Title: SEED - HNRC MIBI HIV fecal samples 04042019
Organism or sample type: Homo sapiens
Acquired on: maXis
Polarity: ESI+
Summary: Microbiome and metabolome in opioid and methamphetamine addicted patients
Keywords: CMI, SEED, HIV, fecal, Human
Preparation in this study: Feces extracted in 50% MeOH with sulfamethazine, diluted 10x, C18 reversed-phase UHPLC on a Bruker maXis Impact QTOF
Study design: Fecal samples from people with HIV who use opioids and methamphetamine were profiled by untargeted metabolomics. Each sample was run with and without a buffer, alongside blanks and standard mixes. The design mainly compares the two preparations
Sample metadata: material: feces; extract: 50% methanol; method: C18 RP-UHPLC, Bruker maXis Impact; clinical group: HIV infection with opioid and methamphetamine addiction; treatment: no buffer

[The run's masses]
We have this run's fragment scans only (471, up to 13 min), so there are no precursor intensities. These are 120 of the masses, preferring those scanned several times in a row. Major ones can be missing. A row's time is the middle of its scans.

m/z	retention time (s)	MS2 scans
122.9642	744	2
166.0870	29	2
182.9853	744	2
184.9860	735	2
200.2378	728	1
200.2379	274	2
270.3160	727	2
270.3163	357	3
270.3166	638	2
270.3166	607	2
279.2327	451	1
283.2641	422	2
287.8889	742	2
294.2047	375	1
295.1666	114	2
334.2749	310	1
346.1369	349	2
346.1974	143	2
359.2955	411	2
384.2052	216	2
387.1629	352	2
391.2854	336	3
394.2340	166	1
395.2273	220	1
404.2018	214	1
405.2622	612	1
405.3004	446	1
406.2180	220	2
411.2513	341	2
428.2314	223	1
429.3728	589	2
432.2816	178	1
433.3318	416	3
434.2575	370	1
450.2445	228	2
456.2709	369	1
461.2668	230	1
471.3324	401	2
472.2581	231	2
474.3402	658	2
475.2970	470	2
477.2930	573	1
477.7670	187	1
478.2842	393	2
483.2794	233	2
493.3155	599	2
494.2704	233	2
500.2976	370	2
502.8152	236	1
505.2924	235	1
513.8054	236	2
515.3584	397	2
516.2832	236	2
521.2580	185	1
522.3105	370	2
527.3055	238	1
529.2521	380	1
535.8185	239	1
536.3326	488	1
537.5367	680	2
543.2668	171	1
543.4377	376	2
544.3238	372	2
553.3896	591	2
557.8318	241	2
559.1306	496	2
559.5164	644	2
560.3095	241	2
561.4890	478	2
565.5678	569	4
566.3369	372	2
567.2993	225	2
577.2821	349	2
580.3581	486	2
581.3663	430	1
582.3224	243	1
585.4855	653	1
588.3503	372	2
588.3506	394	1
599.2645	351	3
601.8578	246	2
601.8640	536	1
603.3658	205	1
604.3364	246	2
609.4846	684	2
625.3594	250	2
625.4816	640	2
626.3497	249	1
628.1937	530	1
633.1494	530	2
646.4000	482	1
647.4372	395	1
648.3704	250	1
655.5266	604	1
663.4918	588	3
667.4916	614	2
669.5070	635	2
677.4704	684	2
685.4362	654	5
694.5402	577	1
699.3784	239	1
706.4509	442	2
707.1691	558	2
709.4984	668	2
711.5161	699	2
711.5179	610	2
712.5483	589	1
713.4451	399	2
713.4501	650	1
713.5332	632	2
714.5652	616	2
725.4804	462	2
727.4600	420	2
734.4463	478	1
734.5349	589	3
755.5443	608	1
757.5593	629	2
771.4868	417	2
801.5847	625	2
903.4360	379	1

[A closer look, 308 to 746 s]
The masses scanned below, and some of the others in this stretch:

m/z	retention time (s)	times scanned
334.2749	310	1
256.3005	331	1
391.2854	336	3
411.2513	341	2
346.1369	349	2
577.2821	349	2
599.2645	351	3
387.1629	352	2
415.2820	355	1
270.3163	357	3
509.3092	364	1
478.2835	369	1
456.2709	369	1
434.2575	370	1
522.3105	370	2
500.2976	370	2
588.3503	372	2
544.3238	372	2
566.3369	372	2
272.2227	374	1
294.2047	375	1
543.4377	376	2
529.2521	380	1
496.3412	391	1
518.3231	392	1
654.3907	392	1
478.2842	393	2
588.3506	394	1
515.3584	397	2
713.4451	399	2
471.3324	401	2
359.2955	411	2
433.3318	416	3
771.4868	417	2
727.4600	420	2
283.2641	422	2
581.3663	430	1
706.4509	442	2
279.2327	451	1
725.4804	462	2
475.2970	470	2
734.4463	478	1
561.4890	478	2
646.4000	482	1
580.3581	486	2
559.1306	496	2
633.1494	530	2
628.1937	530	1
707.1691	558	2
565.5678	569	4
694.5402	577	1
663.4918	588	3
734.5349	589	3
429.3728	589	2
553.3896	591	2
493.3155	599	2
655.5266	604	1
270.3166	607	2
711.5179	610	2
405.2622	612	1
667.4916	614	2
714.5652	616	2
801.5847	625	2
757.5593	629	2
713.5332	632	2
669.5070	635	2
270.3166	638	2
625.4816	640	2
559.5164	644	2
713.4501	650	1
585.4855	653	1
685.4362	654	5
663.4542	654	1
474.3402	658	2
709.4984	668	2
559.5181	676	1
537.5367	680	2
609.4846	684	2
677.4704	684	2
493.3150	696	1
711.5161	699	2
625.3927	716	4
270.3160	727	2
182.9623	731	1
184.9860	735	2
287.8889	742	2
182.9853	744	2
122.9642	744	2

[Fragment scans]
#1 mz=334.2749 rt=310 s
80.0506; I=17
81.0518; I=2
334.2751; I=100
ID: The ion is C21H36NO2+. This scan alone may not settle the call.
Fragment ions:
- m/z 80.0506 C5H6N+
- m/z 334.2751 C21H36NO2+ precursor

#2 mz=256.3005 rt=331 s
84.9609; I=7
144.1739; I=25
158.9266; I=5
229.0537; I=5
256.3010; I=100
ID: Tentative composition C17H38N+.

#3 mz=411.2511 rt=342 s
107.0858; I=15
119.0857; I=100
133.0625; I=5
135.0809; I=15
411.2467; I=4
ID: Tentative composition C24H36NaO4+. This scan alone may not settle the call.
Fragment ions:
- m/z 107.0858 C8H11+
- m/z 119.0857 C9H11+
- m/z 133.0625 C7H10NaO+
- m/z 135.0809 C9H11O+

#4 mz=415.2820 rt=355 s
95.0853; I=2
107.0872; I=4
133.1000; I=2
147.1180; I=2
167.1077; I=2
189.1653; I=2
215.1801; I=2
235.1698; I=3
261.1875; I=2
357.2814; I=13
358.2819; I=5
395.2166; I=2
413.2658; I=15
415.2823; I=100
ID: Tentative composition C24H40NaO4+. This scan alone may not settle the call.

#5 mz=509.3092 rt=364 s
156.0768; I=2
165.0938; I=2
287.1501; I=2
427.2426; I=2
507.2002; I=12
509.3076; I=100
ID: Tentative composition C26H46NaO8+. Another ion of the same compound would help confirm this.

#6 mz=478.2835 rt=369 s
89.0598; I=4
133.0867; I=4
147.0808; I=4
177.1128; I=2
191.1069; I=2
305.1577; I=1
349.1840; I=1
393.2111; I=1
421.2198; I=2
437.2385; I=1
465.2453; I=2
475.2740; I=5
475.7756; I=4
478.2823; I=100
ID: By mass alone: 133.0867 C6H13O3+, 89.0598 C4H9O2+. Commonly read as 133.0867 (polyethylene glycol unit), 89.0598 (polyethylene glycol unit), though other structures fit. No confident formula. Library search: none.

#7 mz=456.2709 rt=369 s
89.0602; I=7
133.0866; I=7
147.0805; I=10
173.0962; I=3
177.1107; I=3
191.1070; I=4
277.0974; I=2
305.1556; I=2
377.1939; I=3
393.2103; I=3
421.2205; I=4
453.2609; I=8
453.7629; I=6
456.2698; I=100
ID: By mass alone: 133.0866 C6H13O3+, 89.0602 C4H9O2+. Commonly read as 133.0866 (polyethylene glycol unit), 89.0602 (polyethylene glycol unit), though other structures fit. No confident formula. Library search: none.

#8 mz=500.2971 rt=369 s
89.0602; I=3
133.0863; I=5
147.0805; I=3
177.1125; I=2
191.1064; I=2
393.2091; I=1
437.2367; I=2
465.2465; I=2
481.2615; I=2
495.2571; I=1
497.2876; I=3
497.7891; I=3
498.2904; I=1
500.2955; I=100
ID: By mass alone: 133.0863 C6H13O3+, 89.0602 C4H9O2+. Commonly read as 133.0863 (polyethylene glycol unit), 89.0602 (polyethylene glycol unit), though other structures fit. No confident formula. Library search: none.

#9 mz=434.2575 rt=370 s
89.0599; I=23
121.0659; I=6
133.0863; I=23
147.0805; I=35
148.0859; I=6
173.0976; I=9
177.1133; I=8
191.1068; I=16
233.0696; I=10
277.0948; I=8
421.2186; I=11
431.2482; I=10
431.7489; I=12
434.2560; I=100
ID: By mass alone: 133.0863 C6H13O3+, 89.0599 C4H9O2+. Commonly read as 133.0863 (polyethylene glycol unit), 89.0599 (polyethylene glycol unit), though other structures fit. No confident formula. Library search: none.

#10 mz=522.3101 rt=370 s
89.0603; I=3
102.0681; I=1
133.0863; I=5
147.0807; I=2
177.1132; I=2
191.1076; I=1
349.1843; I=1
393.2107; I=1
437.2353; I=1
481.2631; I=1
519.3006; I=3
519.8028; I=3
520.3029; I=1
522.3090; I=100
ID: By mass alone: 133.0863 C6H13O3+, 89.0603 C4H9O2+. Commonly read as 133.0863 (polyethylene glycol unit), 89.0603 (polyethylene glycol unit), though other structures fit. No confident formula. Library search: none.

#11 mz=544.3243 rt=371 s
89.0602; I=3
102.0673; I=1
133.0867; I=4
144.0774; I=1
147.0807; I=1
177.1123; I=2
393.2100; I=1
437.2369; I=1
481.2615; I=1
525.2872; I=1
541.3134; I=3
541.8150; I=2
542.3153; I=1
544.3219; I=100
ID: By mass alone: 144.0774 C5H10N3O2+, 133.0867 C6H13O3+, 89.0602 C4H9O2+. Commonly read as 133.0867 (polyethylene glycol unit), 89.0602 (polyethylene glycol unit), though other structures fit. No confident formula. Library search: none.

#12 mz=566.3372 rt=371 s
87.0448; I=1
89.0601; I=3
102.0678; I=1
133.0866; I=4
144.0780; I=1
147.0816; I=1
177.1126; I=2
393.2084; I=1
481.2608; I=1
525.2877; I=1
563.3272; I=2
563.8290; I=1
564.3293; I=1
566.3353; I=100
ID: By mass alone: 133.0866 C6H13O3+, 89.0601 C4H9O2+, 87.0448 C4H7O2+. Commonly read as 133.0866 (polyethylene glycol unit), 89.0601 (polyethylene glycol unit), though other structures fit. No confident formula. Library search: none.

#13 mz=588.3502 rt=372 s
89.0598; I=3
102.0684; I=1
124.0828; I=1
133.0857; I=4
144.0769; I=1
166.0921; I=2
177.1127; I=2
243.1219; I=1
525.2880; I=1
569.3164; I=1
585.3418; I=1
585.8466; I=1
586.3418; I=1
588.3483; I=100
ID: By mass alone: 144.0769 C5H10N3O2+, 89.0598 C4H9O2+. Commonly read as 89.0598 (polyethylene glycol unit), though other structures fit. No confident formula. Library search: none.

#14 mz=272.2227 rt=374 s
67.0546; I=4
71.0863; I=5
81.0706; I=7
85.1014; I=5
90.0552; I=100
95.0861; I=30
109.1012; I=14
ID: [M+H]+ of C15H29NO3; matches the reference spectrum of O=C(O)C(C)NC(=O)CCCCCCCCCCC. Branching and double-bond position are not determined by this spectrum.
Fragment ions:
- m/z 81.0706 C6H9+
- m/z 85.1014 C6H13+
- m/z 90.0552 C3H8NO2+
- m/z 95.0861 C7H11+
- m/z 109.1012 C8H13+

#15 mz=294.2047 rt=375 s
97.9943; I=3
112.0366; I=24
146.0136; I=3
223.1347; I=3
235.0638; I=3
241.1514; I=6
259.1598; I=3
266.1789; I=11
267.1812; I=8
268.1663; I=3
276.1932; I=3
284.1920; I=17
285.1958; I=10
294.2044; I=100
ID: Comes out with scan 14, and the two masses fit one molecule, C15H29NO3, as [M+H]+ there and [M+Na]+ here. Going by this scan only: Likely N-Dodecanoyl-N-methylglycine, CCCCCCCCCCCC(=O)N(C)CC(=O)O or a close isomer (C15H29NO3, [M+Na]+).

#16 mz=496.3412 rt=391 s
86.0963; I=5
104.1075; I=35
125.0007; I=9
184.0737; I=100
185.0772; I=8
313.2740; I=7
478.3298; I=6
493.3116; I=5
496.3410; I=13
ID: Fragments are those of a lysophosphatidylcholine. Mass fits LPC 16:0, C24H50NO7P, as [M+H]+.
Fragment ions:
- m/z 86.0963 C5H12N+
- m/z 104.1075 C5H14NO+
- m/z 125.0007 C2H6O4P+
- m/z 184.0737 C5H15NO4P+
- m/z 313.2740 C19H37O3+
- m/z 478.3298 C24H49NO6P+ (loss of H2O)
- m/z 496.3410 C24H51NO7P+ precursor

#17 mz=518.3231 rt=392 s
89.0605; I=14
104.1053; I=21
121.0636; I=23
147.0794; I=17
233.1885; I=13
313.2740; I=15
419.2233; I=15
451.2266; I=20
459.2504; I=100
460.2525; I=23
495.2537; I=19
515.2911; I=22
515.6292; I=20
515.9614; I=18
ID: Appears at about the same time as scan 16, and together they fit one molecule, C24H50NO7P, as [M+H]+ there and [M+Na]+ here. Probably LPC 16:0, C24H50NO7P, as [M+Na]+.

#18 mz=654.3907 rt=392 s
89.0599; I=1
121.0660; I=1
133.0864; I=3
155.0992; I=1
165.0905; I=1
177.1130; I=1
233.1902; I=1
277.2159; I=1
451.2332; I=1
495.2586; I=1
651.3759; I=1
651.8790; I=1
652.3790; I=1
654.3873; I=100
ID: By mass alone: 133.0864 C6H13O3+, 89.0599 C4H9O2+. Commonly read as 133.0864 (polyethylene glycol unit), 89.0599 (polyethylene glycol unit), though other structures fit. No confident formula. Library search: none.

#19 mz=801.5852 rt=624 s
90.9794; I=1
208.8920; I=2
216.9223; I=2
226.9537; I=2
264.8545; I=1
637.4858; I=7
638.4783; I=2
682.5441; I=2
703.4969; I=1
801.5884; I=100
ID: Tentative composition C46H82NaO9+. Another ion of the same compound would help confirm this.

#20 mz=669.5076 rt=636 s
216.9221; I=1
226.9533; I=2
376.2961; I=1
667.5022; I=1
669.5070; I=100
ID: Reads as inorganic or metal-containing ion.

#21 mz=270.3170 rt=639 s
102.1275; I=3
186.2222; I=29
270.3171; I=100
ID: The ion is C18H40N+. Likely class: Organonitrogen compounds.
Fragment ions:
- m/z 102.1275 C6H16N+
- m/z 186.2222 C12H28N+ (loss of C6H12)
- m/z 270.3171 C18H40N+ precursor

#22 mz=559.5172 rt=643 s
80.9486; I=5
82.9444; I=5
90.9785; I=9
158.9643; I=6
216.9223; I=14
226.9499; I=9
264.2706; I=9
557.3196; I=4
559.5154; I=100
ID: Reads as inorganic or metal-containing ion.

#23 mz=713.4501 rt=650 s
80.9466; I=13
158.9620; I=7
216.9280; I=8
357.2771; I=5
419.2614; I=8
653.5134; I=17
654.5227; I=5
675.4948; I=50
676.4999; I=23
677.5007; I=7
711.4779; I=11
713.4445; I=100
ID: Tentative composition C37H62N4NaO8+. This scan alone may not settle the call. Much of the strong signal is not assigned to this ion.

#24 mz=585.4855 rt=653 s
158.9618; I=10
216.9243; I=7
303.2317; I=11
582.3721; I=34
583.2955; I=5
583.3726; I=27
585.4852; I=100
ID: Tentative composition C36H66NaO4+. This scan alone may not settle the call.

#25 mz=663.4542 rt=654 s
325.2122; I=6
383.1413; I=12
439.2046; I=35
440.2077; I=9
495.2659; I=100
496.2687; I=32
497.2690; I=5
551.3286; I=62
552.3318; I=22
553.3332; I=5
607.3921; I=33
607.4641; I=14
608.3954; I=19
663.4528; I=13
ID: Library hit: Tris(2,4-di-tert-butylphenyl)phosphate; C42H63O4P; [M+H]+; CC(C)(C)c1ccc(OP(=O)(Oc2ccc(C(C)(C)C)cc2C(C)(C)C)Oc2ccc(C(C)(C)C)cc2C(C)(C)C)c(C(C)(C)C)c1. Class: Organic acids and derivatives / Organic phosphoric acids and derivatives.
Fragment ions:
- m/z 383.1413 C22H24O4P+
- m/z 439.2046 C26H32O4P+
- m/z 495.2659 C30H40O4P+
- m/z 551.3286 C34H48O4P+
- m/z 607.3921 C38H56O4P+ (loss of C4H8)
- m/z 663.4528 C42H64O4P+ precursor

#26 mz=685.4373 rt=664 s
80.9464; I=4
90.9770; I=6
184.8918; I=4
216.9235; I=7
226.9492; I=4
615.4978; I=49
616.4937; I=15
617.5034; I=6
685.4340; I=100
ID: Appears at about the same time as scan 25, and together they fit one molecule, C42H63O4P, as [M+H]+ there and [M+Na]+ here. So this ion is probably C42H63NaO4P+.

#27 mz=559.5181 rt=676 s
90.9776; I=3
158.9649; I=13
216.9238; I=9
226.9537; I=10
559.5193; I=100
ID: The ion is C34H68N2NaO2+. Another ion of the same compound would help confirm this.

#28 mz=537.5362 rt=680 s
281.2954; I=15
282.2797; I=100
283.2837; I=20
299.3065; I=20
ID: [M+H]+ of C34H68N2O2; a weak lead is N-[2-(hexadecanoylamino)ethyl]hexadecanamide, CCCCCCCCCCCCCCCC(=O)NCCNC(=O)CCCCCCCCCCCCCCC or something close to it. Likely class: Fatty Acyls.
Fragment ions:
- m/z 281.2954 C18H37N2+
- m/z 282.2797 C18H36NO+
- m/z 299.3065 C18H39N2O+

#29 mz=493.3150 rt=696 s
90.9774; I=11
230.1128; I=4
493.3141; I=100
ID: Tentative composition C26H46NaO7+. Another ion of the same compound would help confirm this.

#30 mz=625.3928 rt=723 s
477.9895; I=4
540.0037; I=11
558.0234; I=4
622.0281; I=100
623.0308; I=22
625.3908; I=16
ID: The ion is C32H58NaO10+. Another ion of the same compound would help confirm this. Much of the strong signal is not assigned to this ion.

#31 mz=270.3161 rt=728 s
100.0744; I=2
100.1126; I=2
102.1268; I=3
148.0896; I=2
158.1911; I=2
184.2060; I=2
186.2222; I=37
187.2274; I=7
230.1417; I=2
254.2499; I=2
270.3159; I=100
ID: The ion is C18H40N+. Likely class: Organonitrogen compounds. This scan alone may not settle the call.
Fragment ions:
- m/z 100.1126 C6H14N+
- m/z 158.1911 C10H24N+
- m/z 184.2060 C12H26N+ (loss of C6H14)
- m/z 186.2222 C12H28N+ (loss of C6H12)
- m/z 270.3159 C18H40N+ precursor

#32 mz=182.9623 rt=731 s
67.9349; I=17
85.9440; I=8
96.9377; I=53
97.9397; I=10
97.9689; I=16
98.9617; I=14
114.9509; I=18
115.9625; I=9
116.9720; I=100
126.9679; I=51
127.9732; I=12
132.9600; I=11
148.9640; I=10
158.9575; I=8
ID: Reads as inorganic or metal-containing ion.

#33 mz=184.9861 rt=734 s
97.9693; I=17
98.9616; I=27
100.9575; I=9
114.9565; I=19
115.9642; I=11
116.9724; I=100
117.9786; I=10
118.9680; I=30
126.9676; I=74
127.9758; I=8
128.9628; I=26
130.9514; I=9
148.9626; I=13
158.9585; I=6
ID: Reads as inorganic or metal-containing ion.

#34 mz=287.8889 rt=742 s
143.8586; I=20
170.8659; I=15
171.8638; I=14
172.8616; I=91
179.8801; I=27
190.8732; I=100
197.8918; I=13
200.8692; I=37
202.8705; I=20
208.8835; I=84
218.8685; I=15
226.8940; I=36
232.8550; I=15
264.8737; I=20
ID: Reads as inorganic or metal-containing ion.

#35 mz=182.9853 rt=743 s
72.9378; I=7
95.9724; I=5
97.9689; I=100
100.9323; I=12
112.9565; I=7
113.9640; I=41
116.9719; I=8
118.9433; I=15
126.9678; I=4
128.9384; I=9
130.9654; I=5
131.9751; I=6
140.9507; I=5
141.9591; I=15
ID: Reads as inorganic or metal-containing ion.

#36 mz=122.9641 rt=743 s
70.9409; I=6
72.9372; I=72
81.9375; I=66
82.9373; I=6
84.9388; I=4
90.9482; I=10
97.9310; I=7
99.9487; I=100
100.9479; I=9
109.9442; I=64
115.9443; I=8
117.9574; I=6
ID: Reads as inorganic or metal-containing ion.

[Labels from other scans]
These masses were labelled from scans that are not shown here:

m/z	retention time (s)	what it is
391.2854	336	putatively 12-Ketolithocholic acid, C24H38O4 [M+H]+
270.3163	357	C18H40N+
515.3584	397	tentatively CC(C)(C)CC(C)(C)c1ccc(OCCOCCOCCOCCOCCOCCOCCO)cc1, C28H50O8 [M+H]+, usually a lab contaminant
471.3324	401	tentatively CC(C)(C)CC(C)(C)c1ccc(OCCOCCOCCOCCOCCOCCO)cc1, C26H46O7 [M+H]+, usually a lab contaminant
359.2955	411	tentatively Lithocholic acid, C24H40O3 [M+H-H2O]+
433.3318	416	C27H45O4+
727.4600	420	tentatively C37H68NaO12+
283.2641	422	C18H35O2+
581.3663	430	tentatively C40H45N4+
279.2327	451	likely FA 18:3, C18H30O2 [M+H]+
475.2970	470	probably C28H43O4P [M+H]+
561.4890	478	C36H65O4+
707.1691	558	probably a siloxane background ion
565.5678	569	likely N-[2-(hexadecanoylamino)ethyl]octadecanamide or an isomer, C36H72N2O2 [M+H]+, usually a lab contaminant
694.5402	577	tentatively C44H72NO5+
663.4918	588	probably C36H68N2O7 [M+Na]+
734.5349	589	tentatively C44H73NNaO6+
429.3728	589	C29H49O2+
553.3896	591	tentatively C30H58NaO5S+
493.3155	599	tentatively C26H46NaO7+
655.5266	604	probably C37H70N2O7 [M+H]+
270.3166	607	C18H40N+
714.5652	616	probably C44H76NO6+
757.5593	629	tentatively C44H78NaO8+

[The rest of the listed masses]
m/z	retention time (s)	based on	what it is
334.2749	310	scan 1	probably C21H36NO2+
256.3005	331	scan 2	tentatively C17H38N+
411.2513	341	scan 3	tentatively C24H36NaO4+
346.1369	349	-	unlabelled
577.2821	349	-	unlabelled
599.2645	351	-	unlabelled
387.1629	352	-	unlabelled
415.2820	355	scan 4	tentatively C24H40NaO4+
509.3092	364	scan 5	tentatively C26H46NaO8+
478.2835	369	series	likely an ethoxylated polymer, one of a series 44.026 Da apart in neutral mass
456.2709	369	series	likely an ethoxylated polymer, one of a series 44.026 Da apart in neutral mass
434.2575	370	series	likely an ethoxylated polymer, one of a series 44.026 Da apart in neutral mass
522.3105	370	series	likely an ethoxylated polymer, one of a series 44.026 Da apart in neutral mass
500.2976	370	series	likely an ethoxylated polymer, one of a series 44.026 Da apart in neutral mass
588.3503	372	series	likely an ethoxylated polymer, one of a series 44.026 Da apart in neutral mass
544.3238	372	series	likely an ethoxylated polymer, one of a series 44.026 Da apart in neutral mass
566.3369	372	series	likely an ethoxylated polymer, one of a series 44.026 Da apart in neutral mass
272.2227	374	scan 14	putatively CCCCCCCCCCCC(=O)NC(C)C(=O)O or an isomer, C15H29NO3 [M+H]+
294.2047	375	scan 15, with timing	likely N-Dodecanoyl-N-methylglycine or an isomer, C15H29NO3 [M+Na]+, usually a lab contaminant, though it may just be [M+Na]+ of the molecule that gives 272.2227 (putatively CCCCCCCCCCCC(=O)NC(C)C(=O)O or an isomer)
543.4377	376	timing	probably [2M+H]+ of the molecule that gives 272.2227 (putatively CCCCCCCCCCCC(=O)NC(C)C(=O)O or an isomer)
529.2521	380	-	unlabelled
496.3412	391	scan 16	LPC 16:0, C24H50NO7P [M+H]+
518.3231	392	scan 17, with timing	probably [M+Na]+ of the molecule that gives 496.3412 (LPC 16:0)
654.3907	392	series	likely an ethoxylated polymer, one of a series 44.026 Da apart in neutral mass
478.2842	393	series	likely an ethoxylated polymer, one of a series 44.026 Da apart in neutral mass
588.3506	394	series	likely an ethoxylated polymer, one of a series 44.026 Da apart in neutral mass
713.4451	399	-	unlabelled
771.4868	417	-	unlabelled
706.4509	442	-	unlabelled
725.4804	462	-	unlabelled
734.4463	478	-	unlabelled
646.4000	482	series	likely an ethoxylated polymer, one of a series 44.026 Da apart in neutral mass
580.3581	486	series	likely an ethoxylated polymer, one of a series 44.026 Da apart in neutral mass
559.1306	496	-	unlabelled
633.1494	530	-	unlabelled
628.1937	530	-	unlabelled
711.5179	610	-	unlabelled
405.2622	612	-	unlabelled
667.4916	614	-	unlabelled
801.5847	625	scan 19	tentatively C46H82NaO9+
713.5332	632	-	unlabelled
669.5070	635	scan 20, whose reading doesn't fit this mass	unlabelled
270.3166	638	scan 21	C18H40N+
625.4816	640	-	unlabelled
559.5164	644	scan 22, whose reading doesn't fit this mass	unlabelled
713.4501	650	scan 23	tentatively C37H62N4NaO8+ (the spectrum may be mixed)
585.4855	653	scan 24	tentatively C36H66NaO4+
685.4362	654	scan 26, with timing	probably [M+Na]+ of the molecule that gives 663.4542 (putatively Tris(2,4-di-tert-butylphenyl)phosphate), usually a lab contaminant
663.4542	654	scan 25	putatively Tris(2,4-di-tert-butylphenyl)phosphate, C42H63O4P [M+H]+, usually a lab contaminant
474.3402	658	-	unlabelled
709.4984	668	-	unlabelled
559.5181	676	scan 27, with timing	probably [M+Na]+ of the molecule that gives 537.5367 (tentatively N-[2-(hexadecanoylamino)ethyl]hexadecanamide or an isomer), usually a lab contaminant
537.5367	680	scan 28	tentatively N-[2-(hexadecanoylamino)ethyl]hexadecanamide or an isomer, C34H68N2O2 [M+H]+, usually a lab contaminant
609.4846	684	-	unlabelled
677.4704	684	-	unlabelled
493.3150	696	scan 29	tentatively C26H46NaO7+
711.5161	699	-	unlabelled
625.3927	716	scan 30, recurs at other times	probably C32H58NaO10+ (the spectrum may be mixed) (perhaps background, or a peak's tail)
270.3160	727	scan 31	probably C18H40N+
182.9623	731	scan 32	probably an inorganic or metal-containing ion
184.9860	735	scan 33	probably an inorganic or metal-containing ion
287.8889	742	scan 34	probably an inorganic or metal-containing ion
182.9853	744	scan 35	probably an inorganic or metal-containing ion
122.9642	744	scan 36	probably an inorganic or metal-containing ion

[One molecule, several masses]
- At 374 s, 2 masses probably come from one molecule, putatively CCCCCCCCCCCC(=O)NC(C)C(=O)O or an isomer (C15H29NO3): 272.2227 [M+H]+ and 543.4377 [2M+H]+.
- At 391 s, 2 masses probably come from one molecule, LPC 16:0 (C24H50NO7P): 496.3412 [M+H]+ and 518.3231 [M+Na]+.
- At 654 s, 2 masses probably come from one molecule, putatively Tris(2,4-di-tert-butylphenyl)phosphate (C42H63O4P), usually a lab contaminant: 663.4542 [M+H]+ and 685.4362 [M+Na]+.
- At 680 s, 2 masses probably come from one molecule, tentatively N-[2-(hexadecanoylamino)ethyl]hexadecanamide or an isomer (C34H68N2O2), usually a lab contaminant: 537.5367 [M+H]+ and 559.5181 [M+Na]+.